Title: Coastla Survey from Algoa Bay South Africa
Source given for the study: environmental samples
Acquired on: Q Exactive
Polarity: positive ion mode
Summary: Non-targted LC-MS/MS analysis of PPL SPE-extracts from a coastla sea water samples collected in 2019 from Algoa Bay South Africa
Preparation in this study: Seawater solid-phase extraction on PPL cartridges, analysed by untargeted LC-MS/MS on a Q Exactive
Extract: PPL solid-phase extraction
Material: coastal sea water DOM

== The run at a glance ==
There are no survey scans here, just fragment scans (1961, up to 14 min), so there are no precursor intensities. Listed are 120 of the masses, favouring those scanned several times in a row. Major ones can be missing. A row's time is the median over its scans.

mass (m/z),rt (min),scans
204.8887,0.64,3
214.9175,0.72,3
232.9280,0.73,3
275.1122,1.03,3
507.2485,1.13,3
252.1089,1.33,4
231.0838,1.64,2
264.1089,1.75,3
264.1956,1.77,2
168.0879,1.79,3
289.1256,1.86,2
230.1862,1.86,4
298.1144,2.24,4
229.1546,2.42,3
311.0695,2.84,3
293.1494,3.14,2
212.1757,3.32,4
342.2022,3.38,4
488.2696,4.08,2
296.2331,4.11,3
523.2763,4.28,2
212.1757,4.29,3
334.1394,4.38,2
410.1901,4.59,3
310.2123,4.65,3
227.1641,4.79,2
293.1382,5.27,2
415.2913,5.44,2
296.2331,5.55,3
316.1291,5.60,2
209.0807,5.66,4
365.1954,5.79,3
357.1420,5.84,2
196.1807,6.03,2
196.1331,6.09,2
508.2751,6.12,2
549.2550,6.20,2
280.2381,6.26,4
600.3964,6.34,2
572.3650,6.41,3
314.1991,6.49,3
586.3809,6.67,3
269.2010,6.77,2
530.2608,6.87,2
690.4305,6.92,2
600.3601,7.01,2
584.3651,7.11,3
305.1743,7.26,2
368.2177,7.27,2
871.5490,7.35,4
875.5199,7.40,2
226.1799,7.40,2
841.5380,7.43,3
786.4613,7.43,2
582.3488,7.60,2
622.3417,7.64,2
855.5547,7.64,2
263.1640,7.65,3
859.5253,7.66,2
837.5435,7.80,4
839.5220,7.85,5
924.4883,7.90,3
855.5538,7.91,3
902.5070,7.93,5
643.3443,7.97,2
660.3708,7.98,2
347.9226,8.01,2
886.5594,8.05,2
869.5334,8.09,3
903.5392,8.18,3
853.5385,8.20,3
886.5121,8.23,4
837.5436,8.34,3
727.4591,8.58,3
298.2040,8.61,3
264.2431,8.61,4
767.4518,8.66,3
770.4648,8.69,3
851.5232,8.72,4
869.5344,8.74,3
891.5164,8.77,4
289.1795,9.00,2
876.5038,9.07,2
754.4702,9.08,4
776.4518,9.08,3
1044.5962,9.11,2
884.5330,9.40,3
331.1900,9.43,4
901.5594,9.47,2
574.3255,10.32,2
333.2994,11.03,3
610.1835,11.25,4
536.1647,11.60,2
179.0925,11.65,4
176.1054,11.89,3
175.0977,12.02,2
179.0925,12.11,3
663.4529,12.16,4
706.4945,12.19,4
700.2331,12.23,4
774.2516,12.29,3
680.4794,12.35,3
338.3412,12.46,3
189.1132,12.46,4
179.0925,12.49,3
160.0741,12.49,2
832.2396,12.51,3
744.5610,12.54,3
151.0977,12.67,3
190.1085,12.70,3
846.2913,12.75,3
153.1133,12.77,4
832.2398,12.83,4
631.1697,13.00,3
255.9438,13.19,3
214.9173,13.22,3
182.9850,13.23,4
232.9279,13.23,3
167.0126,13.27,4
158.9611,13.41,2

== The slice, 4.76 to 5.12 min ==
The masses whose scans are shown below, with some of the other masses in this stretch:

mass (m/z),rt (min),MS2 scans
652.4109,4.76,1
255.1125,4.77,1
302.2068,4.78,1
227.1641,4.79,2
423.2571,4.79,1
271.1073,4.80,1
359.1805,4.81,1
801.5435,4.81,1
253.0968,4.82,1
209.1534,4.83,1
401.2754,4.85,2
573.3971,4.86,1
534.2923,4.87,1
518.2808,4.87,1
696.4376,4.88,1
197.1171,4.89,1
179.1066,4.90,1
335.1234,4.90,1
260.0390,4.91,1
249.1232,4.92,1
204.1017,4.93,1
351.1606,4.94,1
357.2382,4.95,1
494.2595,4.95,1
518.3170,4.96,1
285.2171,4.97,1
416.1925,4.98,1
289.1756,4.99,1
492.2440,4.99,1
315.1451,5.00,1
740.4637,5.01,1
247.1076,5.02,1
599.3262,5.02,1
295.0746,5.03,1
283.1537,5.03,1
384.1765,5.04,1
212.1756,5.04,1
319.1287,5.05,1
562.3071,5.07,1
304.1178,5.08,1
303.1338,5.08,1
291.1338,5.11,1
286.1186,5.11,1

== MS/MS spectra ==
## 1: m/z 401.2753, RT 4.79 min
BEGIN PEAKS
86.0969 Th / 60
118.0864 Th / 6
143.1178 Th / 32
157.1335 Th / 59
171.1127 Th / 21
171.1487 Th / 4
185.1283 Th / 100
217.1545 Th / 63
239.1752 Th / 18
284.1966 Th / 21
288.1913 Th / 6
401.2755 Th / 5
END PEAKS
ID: Likely formula C19H36N4O5 ([M+H]+, ion C19H37N4O5+).
Chance of each structure for C19H36N4O5 [M+H]+:
  CC(C)CC(N)C(=O)NC(C)C(=O)NC(C(=O)NC(C(=O)O)C(C)C)C(C)C (in silico): 0.14
  CCC(C)C(N)C(=O)NC(C)C(=O)NC(C(=O)NC(C(=O)O)C(C)C)C(C)C (in silico): 0.07
  CCC(C)C(NC(=O)C(C)N)C(=O)NC(C(=O)NC(C(=O)O)C(C)C)C(C)C: 0.07
  other: 0.72
Peak formulas, by exact mass:
  86.0969 = C5H12N+
  118.0864 = C5H12NO2+
  143.1178 = C7H15N2O+
  157.1335 = C8H17N2O+
  171.1127 = C8H15N2O2+
  171.1487 = C9H19N2O+
  185.1283 = C9H17N2O2+
  217.1545 = C10H21N2O3+
  239.1752 = C13H23N2O2+
  284.1966 = C14H26N3O3+
  401.2755 = C19H37N4O5+ (precursor)

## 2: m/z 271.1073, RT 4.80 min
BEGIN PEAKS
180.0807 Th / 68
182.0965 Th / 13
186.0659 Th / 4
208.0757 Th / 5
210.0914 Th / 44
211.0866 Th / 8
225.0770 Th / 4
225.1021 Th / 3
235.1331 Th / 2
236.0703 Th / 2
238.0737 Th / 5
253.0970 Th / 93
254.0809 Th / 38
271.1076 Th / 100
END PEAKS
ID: [M+H]+, C15H14N2O3, NC(=O)N1c2ccccc2C(O)C(O)c2ccccc21, 10,11-Dihydro-10,11-dihydroxycarbamazepine [level 2].
Peak formulas, by exact mass:
  180.0807 = C13H10N+
  182.0965 = C13H12N+
  208.0757 = C14H10NO+
  210.0914 = C14H12NO+
  236.0703 = C15H10NO2+
  253.0970 = C15H13N2O2+
  254.0809 = C15H12NO3+
  271.1076 = C15H15N2O3+ (precursor)

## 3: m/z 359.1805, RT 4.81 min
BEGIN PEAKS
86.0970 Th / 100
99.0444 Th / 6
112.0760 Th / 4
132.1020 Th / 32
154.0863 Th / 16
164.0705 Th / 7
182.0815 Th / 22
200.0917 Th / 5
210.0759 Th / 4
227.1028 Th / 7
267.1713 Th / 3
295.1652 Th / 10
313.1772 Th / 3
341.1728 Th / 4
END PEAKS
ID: Likely formula C16H26N2O7 ([M+H]+, ion C16H27N2O7+). Likely class: Carboxylic acids and derivatives.
Peak formulas, by exact mass:
  86.0970 = C5H12N+
  99.0444 = C5H7O2+
  112.0760 = C6H10NO+
  132.1020 = C6H14NO2+
  154.0863 = C8H12NO2+
  164.0705 = C9H10NO2+
  182.0815 = C9H12NO3+
  200.0917 = C9H14NO4+
  210.0759 = C10H12NO4+
  227.1028 = C10H15N2O4+
  295.1652 = C15H23N2O4+

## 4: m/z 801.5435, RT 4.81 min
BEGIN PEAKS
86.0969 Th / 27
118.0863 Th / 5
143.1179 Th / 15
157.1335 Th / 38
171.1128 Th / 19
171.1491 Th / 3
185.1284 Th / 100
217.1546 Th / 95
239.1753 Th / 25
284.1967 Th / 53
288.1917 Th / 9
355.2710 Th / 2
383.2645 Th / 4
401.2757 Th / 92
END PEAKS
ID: Elutes with scan 1, and together they fit one molecule, C19H36N4O5, as [M+H]+ there and [2M+H]+ here. So this ion is probably C38H73N8O10+.
Peak formulas, by exact mass:
  86.0969 = C5H12N+
  118.0863 = C5H12NO2+
  143.1179 = C7H15N2O+
  157.1335 = C8H17N2O+
  171.1128 = C8H15N2O2+
  185.1284 = C9H17N2O2+
  217.1546 = C10H21N2O3+
  239.1753 = C13H23N2O2+
  284.1967 = C14H26N3O3+
  288.1917 = C13H26N3O4+

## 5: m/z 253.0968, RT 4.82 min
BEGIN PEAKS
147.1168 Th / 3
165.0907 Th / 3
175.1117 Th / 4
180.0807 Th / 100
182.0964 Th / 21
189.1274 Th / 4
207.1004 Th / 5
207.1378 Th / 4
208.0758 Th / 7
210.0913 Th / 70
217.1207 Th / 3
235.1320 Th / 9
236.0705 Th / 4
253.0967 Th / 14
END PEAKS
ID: Comes out with scan 2, and the two masses fit one molecule, C15H14N2O3, as [M+H]+ there and [M+H-H2O]+ here. So this ion is probably C15H13N2O2+.
Peak formulas, by exact mass:
  180.0807 = C13H10N+
  182.0964 = C13H12N+
  208.0758 = C14H10NO+
  210.0913 = C14H12NO+
  253.0967 = C15H13N2O2+ (precursor)

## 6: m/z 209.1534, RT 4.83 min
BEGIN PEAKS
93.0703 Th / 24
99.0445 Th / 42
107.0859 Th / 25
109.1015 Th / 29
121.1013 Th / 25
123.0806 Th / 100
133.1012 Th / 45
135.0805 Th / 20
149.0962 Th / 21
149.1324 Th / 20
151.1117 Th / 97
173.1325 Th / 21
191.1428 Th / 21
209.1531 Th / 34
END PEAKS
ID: Composition C13H21O2+; not identified further.
Peak formulas, by exact mass:
  93.0703 = C7H9+
  99.0445 = C5H7O2+
  107.0859 = C8H11+
  109.1015 = C8H13+
  121.1013 = C9H13+
  123.0806 = C8H11O+
  133.1012 = C10H13+
  135.0805 = C9H11O+
  149.0962 = C10H13O+
  149.1324 = C11H17+
  151.1117 = C10H15O+
  173.1325 = C13H17+
  191.1428 = C13H19O+
  209.1531 = C13H21O2+ (precursor)

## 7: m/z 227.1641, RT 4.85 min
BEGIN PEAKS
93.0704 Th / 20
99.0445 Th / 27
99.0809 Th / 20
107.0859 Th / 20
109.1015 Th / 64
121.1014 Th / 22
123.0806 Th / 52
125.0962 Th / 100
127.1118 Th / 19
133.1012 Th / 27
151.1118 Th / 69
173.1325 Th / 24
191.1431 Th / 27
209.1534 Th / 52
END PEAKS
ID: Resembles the [M+H]+ spectrum of 7-methylidene-10-oxo-4-propan-2-ylundec-5-enoic acid (C=C(C=CC(CCC(=O)O)C(C)C)CCC(C)=O, m/z 253.1798); the precursor differs by -C2H2. So [M+H]+ of C13H22O3. The link is tentative.
Peak formulas, by exact mass:
  93.0704 = C7H9+
  99.0445 = C5H7O2+
  107.0859 = C8H11+
  109.1015 = C8H13+
  121.1014 = C9H13+
  123.0806 = C8H11O+
  127.1118 = C8H15O+
  133.1012 = C10H13+
  151.1118 = C10H15O+
  173.1325 = C13H17+
  191.1431 = C13H19O+
  209.1534 = C13H21O2+

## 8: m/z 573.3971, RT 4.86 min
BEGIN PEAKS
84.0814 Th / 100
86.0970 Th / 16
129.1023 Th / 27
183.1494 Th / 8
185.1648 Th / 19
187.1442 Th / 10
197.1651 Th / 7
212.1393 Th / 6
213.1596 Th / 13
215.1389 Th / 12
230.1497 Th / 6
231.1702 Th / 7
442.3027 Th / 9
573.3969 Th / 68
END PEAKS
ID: Likely formula C27H52N6O7 ([M+H]+, ion C27H53N6O7+).
Peak formulas, by exact mass:
  84.0814 = C5H10N+
  86.0970 = C5H12N+
  129.1023 = C6H13N2O+
  183.1494 = C10H19N2O+
  185.1648 = C10H21N2O+
  187.1442 = C9H19N2O2+
  197.1651 = C11H21N2O+
  212.1393 = C10H18N3O2+
  213.1596 = C11H21N2O2+
  215.1389 = C10H19N2O3+
  230.1497 = C10H20N3O3+
  231.1702 = C11H23N2O3+
  442.3027 = C21H40N5O5+
  573.3969 = C27H53N6O7+ (precursor)

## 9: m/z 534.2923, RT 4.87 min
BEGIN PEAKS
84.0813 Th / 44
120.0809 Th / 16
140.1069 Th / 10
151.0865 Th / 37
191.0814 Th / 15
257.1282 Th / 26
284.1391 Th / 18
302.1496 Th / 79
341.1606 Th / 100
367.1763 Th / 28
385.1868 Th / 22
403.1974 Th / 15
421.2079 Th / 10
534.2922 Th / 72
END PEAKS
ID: Tentative composition C26H40N5O7+.
Peak formulas, by exact mass:
  84.0813 = C5H10N+
  120.0809 = C8H10N+
  140.1069 = C8H14NO+
  151.0865 = C8H11N2O+
  191.0814 = C10H11N2O2+
  257.1282 = C15H17N2O2+
  284.1391 = C16H18N3O2+
  302.1496 = C16H20N3O3+
  367.1763 = C19H27O7+
  385.1868 = C20H25N4O4+
  403.1974 = C20H27N4O5+
  421.2079 = C20H29N4O6+
  534.2922 = C26H40N5O7+ (precursor)

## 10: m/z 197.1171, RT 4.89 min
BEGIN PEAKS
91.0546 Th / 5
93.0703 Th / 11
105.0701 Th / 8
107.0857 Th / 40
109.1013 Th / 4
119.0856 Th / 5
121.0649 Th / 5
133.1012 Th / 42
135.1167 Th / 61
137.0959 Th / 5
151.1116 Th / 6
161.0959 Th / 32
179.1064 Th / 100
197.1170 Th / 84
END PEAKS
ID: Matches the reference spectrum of Loliolide. Formula C11H16O3, ion [M+H]+, structure CC1(C)CC(O)CC2(C)OC(=O)C=C12.
Peak formulas, by exact mass:
  91.0546 = C7H7+
  93.0703 = C7H9+
  105.0701 = C8H9+
  107.0857 = C8H11+
  109.1013 = C8H13+
  119.0856 = C9H11+
  121.0649 = C8H9O+
  133.1012 = C10H13+
  135.1167 = C10H15+
  137.0959 = C9H13O+
  151.1116 = C10H15O+
  161.0959 = C11H13O+
  179.1064 = C11H15O2+
  197.1170 = C11H17O3+ (precursor)

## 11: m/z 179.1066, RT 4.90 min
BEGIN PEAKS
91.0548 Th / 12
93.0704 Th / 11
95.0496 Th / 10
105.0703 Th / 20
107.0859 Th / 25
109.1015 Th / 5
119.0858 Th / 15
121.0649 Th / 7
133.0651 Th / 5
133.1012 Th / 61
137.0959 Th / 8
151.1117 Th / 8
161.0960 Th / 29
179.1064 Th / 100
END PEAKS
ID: Elutes with scan 10, and together they fit one molecule, C11H16O3, as [M+H]+ there and [M+H-H2O]+ here. The ion is then C11H15O2+.
Peak formulas, by exact mass:
  91.0548 = C7H7+
  93.0704 = C7H9+
  95.0496 = C6H7O+
  105.0703 = C8H9+
  107.0859 = C8H11+
  109.1015 = C8H13+
  119.0858 = C9H11+
  121.0649 = C8H9O+
  133.0651 = C9H9O+
  133.1012 = C10H13+
  137.0959 = C9H13O+
  151.1117 = C10H15O+
  161.0960 = C11H13O+
  179.1064 = C11H15O2+ (precursor)

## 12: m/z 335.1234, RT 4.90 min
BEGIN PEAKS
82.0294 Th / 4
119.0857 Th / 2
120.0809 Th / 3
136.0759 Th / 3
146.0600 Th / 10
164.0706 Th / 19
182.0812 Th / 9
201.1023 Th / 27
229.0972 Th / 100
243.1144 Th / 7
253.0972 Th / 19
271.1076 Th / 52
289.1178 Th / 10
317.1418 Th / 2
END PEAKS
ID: Tentative composition C16H19N2O6+.
Peak formulas, by exact mass:
  146.0600 = C9H8NO+
  164.0706 = C9H10NO2+
  182.0812 = C9H12NO3+
  201.1023 = C12H13N2O+
  229.0972 = C13H13N2O2+
  253.0972 = C15H13N2O2+
  271.1076 = C15H15N2O3+

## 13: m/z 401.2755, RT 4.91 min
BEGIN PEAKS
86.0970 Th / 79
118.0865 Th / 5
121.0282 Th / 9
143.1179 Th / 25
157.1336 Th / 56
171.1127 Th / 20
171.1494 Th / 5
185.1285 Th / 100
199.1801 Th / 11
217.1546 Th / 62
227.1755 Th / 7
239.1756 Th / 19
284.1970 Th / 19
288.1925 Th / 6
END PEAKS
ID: Likely formula C19H36N4O5 ([M+H]+, ion C19H37N4O5+). Likely class: Polypeptides.
Chance of each structure for C19H36N4O5 [M+H]+:
  CC(C)CC(N)C(=O)NC(C)C(=O)NC(C(=O)NC(C(=O)O)C(C)C)C(C)C (in silico): 0.14
  CCC(C)C(N)C(=O)NC(C)C(=O)NC(C(=O)NC(C(=O)O)C(C)C)C(C)C (in silico): 0.07
  CCC(C)C(NC(=O)C(C)N)C(=O)NC(C(=O)NC(C(=O)O)C(C)C)C(C)C: 0.07
  other: 0.72
Peak formulas, by exact mass:
  86.0970 = C5H12N+
  118.0865 = C5H12NO2+
  121.0282 = C7H5O2+
  143.1179 = C7H15N2O+
  157.1336 = C8H17N2O+
  171.1127 = C8H15N2O2+
  171.1494 = C9H19N2O+
  185.1285 = C9H17N2O2+
  199.1801 = C11H23N2O+
  217.1546 = C10H21N2O3+
  227.1755 = C12H23N2O2+
  239.1756 = C13H23N2O2+
  284.1970 = C14H26N3O3+
  288.1925 = C13H26N3O4+

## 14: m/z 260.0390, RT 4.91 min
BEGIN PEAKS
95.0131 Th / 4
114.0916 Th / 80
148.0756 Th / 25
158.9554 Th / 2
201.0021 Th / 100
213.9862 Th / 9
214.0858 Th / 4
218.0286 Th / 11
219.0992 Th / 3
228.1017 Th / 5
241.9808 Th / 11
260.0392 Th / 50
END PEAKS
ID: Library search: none. Candidate ion formulas, none certain: C9H15BrN3O+, score 0.20. Losses from the precursor: C2H2O to 218.0286.

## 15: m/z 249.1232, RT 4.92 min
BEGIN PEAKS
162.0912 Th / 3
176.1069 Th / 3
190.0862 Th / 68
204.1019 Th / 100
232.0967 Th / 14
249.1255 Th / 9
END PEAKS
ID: Likely formula C13H16N2O3 ([M+H]+, ion C13H17N2O3+).
Chance of each structure for C13H16N2O3 [M+H]+:
  2-(5-methoxy-1,3-dimethyl-2-oxoindol-3-yl)acetamide, COc1ccc2c(c1)C(C)(CC(N)=O)C(=O)N2C: 0.30
  other: 0.70
Peak formulas, by exact mass:
  190.0862 = C11H12NO2+
  204.1019 = C12H14NO2+
  232.0967 = C13H14NO3+
  249.1255 = C13H17N2O3+ (precursor)

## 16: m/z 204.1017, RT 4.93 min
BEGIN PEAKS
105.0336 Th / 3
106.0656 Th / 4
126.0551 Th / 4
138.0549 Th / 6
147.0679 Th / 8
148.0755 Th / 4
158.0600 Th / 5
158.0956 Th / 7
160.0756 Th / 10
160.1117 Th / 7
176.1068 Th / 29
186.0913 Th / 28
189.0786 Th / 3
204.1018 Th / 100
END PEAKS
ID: Composition C12H14NO2+; not identified further.
Peak formulas, by exact mass:
  105.0336 = C7H5O+
  106.0656 = C7H8N+
  126.0551 = C6H8NO2+
  138.0549 = C7H8NO2+
  147.0679 = C9H9NO+•
  148.0755 = C9H10NO+
  158.0600 = C10H8NO+
  160.0756 = C10H10NO+
  160.1117 = C11H14N+
  176.1068 = C11H14NO+
  186.0913 = C12H12NO+
  189.0786 = C11H11NO2+•
  204.1018 = C12H14NO2+ (precursor)

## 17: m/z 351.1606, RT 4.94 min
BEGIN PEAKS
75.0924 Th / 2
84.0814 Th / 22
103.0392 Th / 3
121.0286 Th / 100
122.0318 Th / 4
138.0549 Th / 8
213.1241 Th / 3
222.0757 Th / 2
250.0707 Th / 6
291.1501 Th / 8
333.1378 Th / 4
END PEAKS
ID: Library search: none. No formula scored well. By mass alone: 138.0549 C7H8NO2+, 84.0814 C5H10N+.

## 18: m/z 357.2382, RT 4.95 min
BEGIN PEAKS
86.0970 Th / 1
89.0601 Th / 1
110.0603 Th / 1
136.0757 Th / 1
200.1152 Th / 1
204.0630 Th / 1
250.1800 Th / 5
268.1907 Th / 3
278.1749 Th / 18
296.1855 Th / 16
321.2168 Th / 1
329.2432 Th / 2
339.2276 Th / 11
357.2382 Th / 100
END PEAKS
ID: Composition C18H33N2O5+; not identified further.
Peak formulas, by exact mass:
  86.0970 = C5H12N+
  110.0603 = C6H8NO+
  136.0757 = C8H10NO+
  250.1800 = C15H24NO2+
  268.1907 = C15H26NO3+
  278.1749 = C16H24NO3+
  296.1855 = C16H26NO4+
  329.2432 = C17H33N2O4+
  339.2276 = C18H31N2O4+
  357.2382 = C18H33N2O5+ (precursor)

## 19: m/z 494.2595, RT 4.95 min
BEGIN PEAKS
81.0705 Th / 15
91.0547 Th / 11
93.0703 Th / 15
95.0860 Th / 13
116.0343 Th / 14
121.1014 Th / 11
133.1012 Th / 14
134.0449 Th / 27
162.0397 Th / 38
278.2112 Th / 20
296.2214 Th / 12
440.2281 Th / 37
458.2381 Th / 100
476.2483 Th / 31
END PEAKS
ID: Tentative composition C22H40NO11+.
Peak formulas, by exact mass:
  81.0705 = C6H9+
  91.0547 = C7H7+
  93.0703 = C7H9+
  95.0860 = C7H11+
  116.0343 = C4H6NO3+
  121.1014 = C9H13+
  133.1012 = C10H13+
  134.0449 = C4H8NO4+
  162.0397 = C5H8NO5+
  278.2112 = C17H28NO2+
  440.2281 = C22H34NO8+
  458.2381 = C22H36NO9+

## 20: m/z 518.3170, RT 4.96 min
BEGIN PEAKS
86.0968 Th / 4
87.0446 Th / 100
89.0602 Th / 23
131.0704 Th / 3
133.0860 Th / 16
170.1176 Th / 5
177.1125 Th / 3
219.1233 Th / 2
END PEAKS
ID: Likely formula C22H44O12 ([M+NH4]+, ion C22H48NO12+).
Chance of each structure for C22H44O12 [M+NH4]+:
  CC(=O)OCCOCCOCCOCCOCCOCCOCCOCCOCCOCCO (in silico): 0.21
  COC(=O)CCOCCOCCOCCOCCOCCOCCOCCOCCOCCO: 0.03
  other: 0.76
Peak formulas, by exact mass:
  87.0446 = C4H7O2+
  89.0602 = C4H9O2+
  133.0860 = C6H13O3+
  170.1176 = C9H16NO2+

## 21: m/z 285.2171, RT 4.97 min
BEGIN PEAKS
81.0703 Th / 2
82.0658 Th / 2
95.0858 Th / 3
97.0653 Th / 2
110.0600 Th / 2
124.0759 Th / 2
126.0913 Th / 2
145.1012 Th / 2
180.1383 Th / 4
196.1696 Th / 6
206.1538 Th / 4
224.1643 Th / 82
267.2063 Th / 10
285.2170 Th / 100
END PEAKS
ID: Composition C15H29N2O3+; not identified further.
Peak formulas, by exact mass:
  180.1383 = C11H18NO+
  196.1696 = C12H22NO+
  206.1538 = C13H20NO+
  224.1643 = C13H22NO2+
  285.2170 = C15H29N2O3+ (precursor)

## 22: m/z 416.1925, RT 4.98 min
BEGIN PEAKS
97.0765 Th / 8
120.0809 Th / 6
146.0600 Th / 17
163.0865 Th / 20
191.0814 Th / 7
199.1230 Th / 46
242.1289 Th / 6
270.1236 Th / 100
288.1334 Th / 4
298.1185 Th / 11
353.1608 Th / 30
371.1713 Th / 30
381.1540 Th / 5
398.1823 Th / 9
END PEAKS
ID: Likely formula C20H25N5O5 ([M+H]+, ion C20H26N5O5+). Likely class: Carboxylic acids and derivatives.
Peak formulas, by exact mass:
  97.0765 = C5H9N2+
  120.0809 = C8H10N+
  146.0600 = C9H8NO+
  163.0865 = C9H11N2O+
  191.0814 = C10H11N2O2+
  199.1230 = C13H15N2+
  242.1289 = C14H16N3O+
  270.1236 = C15H16N3O2+
  298.1185 = C16H16N3O3+
  353.1608 = C19H21N4O3+
  371.1713 = C19H23N4O4+
  398.1823 = C20H24N5O4+

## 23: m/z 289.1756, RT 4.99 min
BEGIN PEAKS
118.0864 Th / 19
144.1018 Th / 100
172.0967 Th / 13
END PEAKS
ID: Likely formula C13H24N2O5 ([M+H]+, ion C13H25N2O5+).
Peak formulas, by exact mass:
  118.0864 = C5H12NO2+
  144.1018 = C7H14NO2+
  172.0967 = C8H14NO3+

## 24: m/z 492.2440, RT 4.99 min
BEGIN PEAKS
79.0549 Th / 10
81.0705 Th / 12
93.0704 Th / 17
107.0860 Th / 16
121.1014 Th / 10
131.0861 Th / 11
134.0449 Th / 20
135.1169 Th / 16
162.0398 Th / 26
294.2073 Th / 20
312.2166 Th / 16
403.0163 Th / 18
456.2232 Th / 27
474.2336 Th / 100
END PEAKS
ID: Level 4: C22H38NO11+.
Peak formulas, by exact mass:
  79.0549 = C6H7+
  81.0705 = C6H9+
  93.0704 = C7H9+
  107.0860 = C8H11+
  121.1014 = C9H13+
  131.0861 = C10H11+
  134.0449 = C4H8NO4+
  135.1169 = C10H15+
  162.0398 = C5H8NO5+
  294.2073 = C17H28NO3+
  312.2166 = C17H30NO4+
  456.2232 = C22H34NO9+
  474.2336 = C22H36NO10+

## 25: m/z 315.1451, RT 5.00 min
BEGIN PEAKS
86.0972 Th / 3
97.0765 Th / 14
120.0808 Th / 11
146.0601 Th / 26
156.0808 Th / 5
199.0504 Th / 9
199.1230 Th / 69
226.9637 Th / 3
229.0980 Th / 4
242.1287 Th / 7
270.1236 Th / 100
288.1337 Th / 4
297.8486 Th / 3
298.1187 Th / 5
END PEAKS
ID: Tentative composition C16H19N4O3+.
Peak formulas, by exact mass:
  97.0765 = C5H9N2+
  120.0808 = C8H10N+
  146.0601 = C9H8NO+
  156.0808 = C11H10N+
  199.0504 = C11H7N2O2+
  199.1230 = C13H15N2+
  242.1287 = C14H16N3O+
  270.1236 = C15H16N3O2+
  298.1187 = C16H16N3O3+

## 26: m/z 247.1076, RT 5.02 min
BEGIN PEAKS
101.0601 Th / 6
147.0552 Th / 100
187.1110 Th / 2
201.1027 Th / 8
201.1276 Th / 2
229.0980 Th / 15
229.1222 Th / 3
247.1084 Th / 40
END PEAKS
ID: Likely formula C13H14N2O3 ([M+H]+, ion C13H15N2O3+).
Chance of each structure for C13H14N2O3 [M+H]+:
  5-(4-oxoquinazolin-3-yl)pentanoic acid, O=C(O)CCCCn1cnc2ccccc2c1=O: 0.06
  2,2-dimethyl-3-(4-oxoquinazolin-3-yl)propanoic acid, CC(C)(Cn1cnc2ccccc2c1=O)C(=O)O: 0.04
  other: 0.90
Peak formulas, by exact mass:
  101.0601 = C5H9O2+
  147.0552 = C8H7N2O+
  201.1027 = C12H13N2O+
  229.0980 = C13H13N2O2+
  247.1084 = C13H15N2O3+ (precursor)

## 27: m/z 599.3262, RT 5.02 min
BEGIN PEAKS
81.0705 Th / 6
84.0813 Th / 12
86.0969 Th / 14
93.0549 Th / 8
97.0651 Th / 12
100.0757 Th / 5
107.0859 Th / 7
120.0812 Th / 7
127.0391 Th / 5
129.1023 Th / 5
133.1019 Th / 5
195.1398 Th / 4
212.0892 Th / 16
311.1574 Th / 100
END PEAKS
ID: Appears at about the same time as scan 23, and together they fit one molecule, C13H24N2O5, as [M+H]+ there and [2M+Na]+ here. From this scan alone: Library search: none. No formula scored well. By mass alone: 120.0812 C8H10N+, 107.0859 C8H11+, 97.0651 C6H9O+, 93.0549 C3H9O3+, 86.0969 C5H12N+, 84.0813 C5H10N+, 81.0705 C6H9+.

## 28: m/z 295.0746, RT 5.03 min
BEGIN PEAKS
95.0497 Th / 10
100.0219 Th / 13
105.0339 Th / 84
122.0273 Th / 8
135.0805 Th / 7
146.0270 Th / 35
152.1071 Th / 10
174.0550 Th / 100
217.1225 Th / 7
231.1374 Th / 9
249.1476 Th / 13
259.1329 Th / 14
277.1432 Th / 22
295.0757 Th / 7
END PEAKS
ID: Composition C13H15N2O4S+; not identified further.
Peak formulas, by exact mass:
  95.0497 = C6H7O+
  100.0219 = C4H6NS+
  105.0339 = C7H5O+
  122.0273 = C3H8NO2S+
  135.0805 = C9H11O+
  146.0270 = C5H8NO2S+
  174.0550 = C10H8NO2+
  295.0757 = C13H15N2O4S+ (precursor)

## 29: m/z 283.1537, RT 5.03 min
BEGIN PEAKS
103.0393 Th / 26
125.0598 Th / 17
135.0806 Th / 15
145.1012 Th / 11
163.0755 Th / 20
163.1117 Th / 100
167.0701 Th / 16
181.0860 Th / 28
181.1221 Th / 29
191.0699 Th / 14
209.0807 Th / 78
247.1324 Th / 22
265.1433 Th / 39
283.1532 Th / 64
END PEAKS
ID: Likely formula C15H22O5 ([M+H]+, ion C15H23O5+).
Chance of each structure for C15H22O5 [M+H]+:
  artemisinin, CC1CCC2C(C)C(=O)OC3OC4(C)CCC1C32OO4: 0.25
  CC1CCC2C(C)C(=O)OC23C2OOC(C)(CCC13)O2: 0.09
  CC1CCC23OOC(C)(O2)C2OC3(C1)C(C)C(=O)C2C: 0.06
  Pleurospiroketal E, CC1=C2CCC(C)(O)C(O)C2OC12OC(C)(C)CC2=O: 0.06
  other: 0.54
Peak formulas, by exact mass:
  103.0393 = C4H7O3+
  125.0598 = C7H9O2+
  135.0806 = C9H11O+
  145.1012 = C11H13+
  163.0755 = C10H11O2+
  163.1117 = C11H15O+
  167.0701 = C9H11O3+
  181.0860 = C10H13O3+
  181.1221 = C11H17O2+
  209.0807 = C11H13O4+
  265.1433 = C15H21O4+
  283.1532 = C15H23O5+ (precursor)

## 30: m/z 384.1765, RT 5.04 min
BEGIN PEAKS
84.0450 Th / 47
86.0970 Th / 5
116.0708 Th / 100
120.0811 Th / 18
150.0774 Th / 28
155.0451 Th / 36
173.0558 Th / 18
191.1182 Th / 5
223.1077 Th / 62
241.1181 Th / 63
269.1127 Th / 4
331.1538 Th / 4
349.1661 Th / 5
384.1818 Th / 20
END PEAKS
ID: Likely formula C17H25N3O7 ([M+H]+, ion C17H26N3O7+).
Peak formulas, by exact mass:
  84.0450 = C4H6NO+
  86.0970 = C5H12N+
  116.0708 = C5H10NO2+
  120.0811 = C8H10N+
  150.0774 = C5H12NO4+
  155.0451 = C6H7N2O3+
  173.0558 = C6H9N2O4+
  191.1182 = C11H15N2O+
  223.1077 = C11H15N2O3+
  241.1181 = C11H17N2O4+
  384.1818 = C17H26N3O7+ (precursor)

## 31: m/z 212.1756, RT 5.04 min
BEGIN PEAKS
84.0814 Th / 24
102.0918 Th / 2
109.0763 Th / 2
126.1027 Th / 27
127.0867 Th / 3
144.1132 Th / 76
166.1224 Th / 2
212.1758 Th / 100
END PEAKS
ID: Composition C11H22N3O+; not identified further.
Peak formulas, by exact mass:
  84.0814 = C5H10N+
  126.1027 = C6H12N3+
  127.0867 = C6H11N2O+
  144.1132 = C6H14N3O+
  212.1758 = C11H22N3O+ (precursor)

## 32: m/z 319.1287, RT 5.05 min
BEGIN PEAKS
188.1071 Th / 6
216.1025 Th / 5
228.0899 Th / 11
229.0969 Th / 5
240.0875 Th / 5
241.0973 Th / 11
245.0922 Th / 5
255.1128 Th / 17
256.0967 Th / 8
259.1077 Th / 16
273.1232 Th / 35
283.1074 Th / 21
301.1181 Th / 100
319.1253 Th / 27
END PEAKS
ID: Likely formula C16H18N2O5 ([M+H]+, ion C16H19N2O5+).
Peak formulas, by exact mass:
  188.1071 = C12H14NO+
  216.1025 = C13H14NO2+
  228.0899 = C13H12N2O2+•
  229.0969 = C13H13N2O2+
  240.0875 = C11H14NO5+
  241.0973 = C14H13N2O2+
  245.0922 = C13H13N2O3+
  255.1128 = C15H15N2O2+
  256.0967 = C15H14NO3+
  259.1077 = C14H15N2O3+
  273.1232 = C15H17N2O3+
  283.1074 = C16H15N2O3+
  301.1181 = C16H17N2O4+

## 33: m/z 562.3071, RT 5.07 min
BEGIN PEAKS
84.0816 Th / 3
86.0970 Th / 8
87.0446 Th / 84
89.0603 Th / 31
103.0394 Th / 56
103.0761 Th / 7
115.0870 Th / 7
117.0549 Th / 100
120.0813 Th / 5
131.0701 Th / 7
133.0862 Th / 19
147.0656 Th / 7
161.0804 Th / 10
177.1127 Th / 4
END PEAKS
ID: Tentatively COC(=O)COCCOCCOCCOCCOCCOCCOCCOCCOCCOCC(=O)O (C23H44O14, [M+NH4]+).
Chance of each structure for C23H44O14 [M+NH4]+:
  COC(=O)COCCOCCOCCOCCOCCOCCOCCOCCOCCOCC(=O)O: 0.60
  other: 0.40
Peak formulas, by exact mass:
  87.0446 = C4H7O2+
  89.0603 = C4H9O2+
  103.0394 = C4H7O3+
  103.0761 = C5H11O2+
  117.0549 = C5H9O3+
  131.0701 = C6H11O3+
  133.0862 = C6H13O3+
  147.0656 = C6H11O4+
  161.0804 = C7H13O4+

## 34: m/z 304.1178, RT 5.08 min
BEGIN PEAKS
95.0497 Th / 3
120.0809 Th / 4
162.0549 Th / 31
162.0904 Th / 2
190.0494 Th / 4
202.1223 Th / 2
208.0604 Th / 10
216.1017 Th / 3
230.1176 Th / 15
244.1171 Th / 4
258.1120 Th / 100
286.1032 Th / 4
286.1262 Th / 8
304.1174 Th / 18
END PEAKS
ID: Likely formula C16H17NO5 ([M+H]+, ion C16H18NO5+).

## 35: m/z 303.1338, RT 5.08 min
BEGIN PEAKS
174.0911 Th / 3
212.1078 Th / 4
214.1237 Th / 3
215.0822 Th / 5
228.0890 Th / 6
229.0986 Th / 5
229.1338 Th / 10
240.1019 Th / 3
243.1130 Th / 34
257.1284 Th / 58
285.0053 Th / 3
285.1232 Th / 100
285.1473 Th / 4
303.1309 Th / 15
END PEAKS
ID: Likely formula C16H18N2O4 ([M+H]+, ion C16H19N2O4+).
Chance of each structure for C16H18N2O4 [M+H]+:
  C=CC1=C(C)C(=CC2=C(C)C(CCC(=O)O)C(=O)N2)NC1=O: 0.21
  C=CC1=C(C)C(=O)NC1=CC1=C(C)C(CCC(=O)O)C(=O)N1: 0.21
  other: 0.58
Peak formulas, by exact mass:
  215.0822 = C12H11N2O2+
  229.0986 = C13H13N2O2+
  229.1338 = C14H17N2O+
  243.1130 = C14H15N2O2+
  257.1284 = C15H17N2O2+
  285.1232 = C16H17N2O3+

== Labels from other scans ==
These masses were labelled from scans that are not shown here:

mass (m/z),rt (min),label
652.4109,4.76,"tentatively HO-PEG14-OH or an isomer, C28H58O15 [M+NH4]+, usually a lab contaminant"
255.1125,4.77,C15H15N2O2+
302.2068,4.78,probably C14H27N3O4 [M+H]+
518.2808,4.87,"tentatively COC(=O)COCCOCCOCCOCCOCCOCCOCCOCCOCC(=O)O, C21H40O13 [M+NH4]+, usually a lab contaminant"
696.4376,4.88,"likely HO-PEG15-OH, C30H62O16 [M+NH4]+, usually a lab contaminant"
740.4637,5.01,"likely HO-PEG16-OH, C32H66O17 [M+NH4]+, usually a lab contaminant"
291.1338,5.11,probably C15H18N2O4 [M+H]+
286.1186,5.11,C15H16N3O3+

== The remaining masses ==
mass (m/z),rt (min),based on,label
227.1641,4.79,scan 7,probably C13H22O3 [M+H]+
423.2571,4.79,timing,probably [M+Na]+ of the molecule that gives 401.2754 (C19H36N4O5)
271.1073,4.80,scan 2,"putatively 10,11-Dihydro-10,11-dihydroxycarbamazepine, C15H14N2O3 [M+H]+"
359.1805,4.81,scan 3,probably C16H26N2O7 [M+H]+
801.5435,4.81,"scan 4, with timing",probably [2M+H]+ of the molecule that gives 401.2754 (C19H36N4O5)
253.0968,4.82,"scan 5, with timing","probably [M+H-H2O]+ of the molecule that gives 271.1073 (putatively 10,11-Dihydro-10,11-dihydroxycarbamazepine)"
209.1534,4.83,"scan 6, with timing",probably [M+H-H2O]+ of the molecule that gives 227.1641 (C13H22O3)
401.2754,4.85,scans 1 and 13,probably C19H36N4O5 [M+H]+
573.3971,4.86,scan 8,probably C27H52N6O7 [M+H]+
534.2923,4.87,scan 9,tentatively C26H40N5O7+
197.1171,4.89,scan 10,"putatively Loliolide, C11H16O3 [M+H]+"
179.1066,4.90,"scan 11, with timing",probably [M+H-H2O]+ of the molecule that gives 197.1171 (putatively Loliolide)
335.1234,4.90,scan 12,tentatively C16H19N2O6+
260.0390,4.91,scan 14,unassigned
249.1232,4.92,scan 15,probably C13H16N2O3 [M+H]+
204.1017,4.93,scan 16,C12H14NO2+
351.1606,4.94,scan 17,unassigned
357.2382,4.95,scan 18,C18H33N2O5+
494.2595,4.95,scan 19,tentatively C22H40NO11+
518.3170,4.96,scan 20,probably C22H44O12 [M+NH4]+
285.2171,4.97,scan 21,C15H29N2O3+
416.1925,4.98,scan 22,probably C20H25N5O5 [M+H]+
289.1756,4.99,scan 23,probably C13H24N2O5 [M+H]+
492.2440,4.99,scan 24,C22H38NO11+
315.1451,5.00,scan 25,tentatively C16H19N4O3+
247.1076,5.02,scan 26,probably C13H14N2O3 [M+H]+
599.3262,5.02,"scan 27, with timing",probably [2M+Na]+ of the molecule that gives 289.1756 (C13H24N2O5)
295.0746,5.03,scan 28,C13H15N2O4S+
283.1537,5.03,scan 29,probably C15H22O5 [M+H]+
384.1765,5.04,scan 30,probably C17H25N3O7 [M+H]+
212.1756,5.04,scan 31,C11H22N3O+
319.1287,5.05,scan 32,probably C16H18N2O5 [M+H]+
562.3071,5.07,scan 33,"tentatively COC(=O)COCCOCCOCCOCCOCCOCCOCCOCCOCCOCC(=O)O, C23H44O14 [M+NH4]+, usually a lab contaminant"
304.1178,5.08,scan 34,probably C16H17NO5 [M+H]+
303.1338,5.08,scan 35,probably C16H18N2O4 [M+H]+

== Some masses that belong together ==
- At 4.79 min, 2 masses probably come from one molecule, C13H22O3: 227.1641 [M+H]+ and 209.1534 [M+H-H2O]+.
- At 4.80 min, 2 masses probably come from one molecule, putatively 10,11-Dihydro-10,11-dihydroxycarbamazepine (C15H14N2O3): 271.1073 [M+H]+ and 253.0968 [M+H-H2O]+.
- At 4.85 min, 3 masses probably come from one molecule, C19H36N4O5: 401.2754 [M+H]+, 423.2571 [M+Na]+ and 801.5435 [2M+H]+.
- At 4.89 min, 2 masses probably come from one molecule, putatively Loliolide (C11H16O3): 197.1171 [M+H]+ and 179.1066 [M+H-H2O]+.
- At 4.99 min, 2 masses probably come from one molecule, C13H24N2O5: 289.1756 [M+H]+ and 599.3262 [2M+Na]+.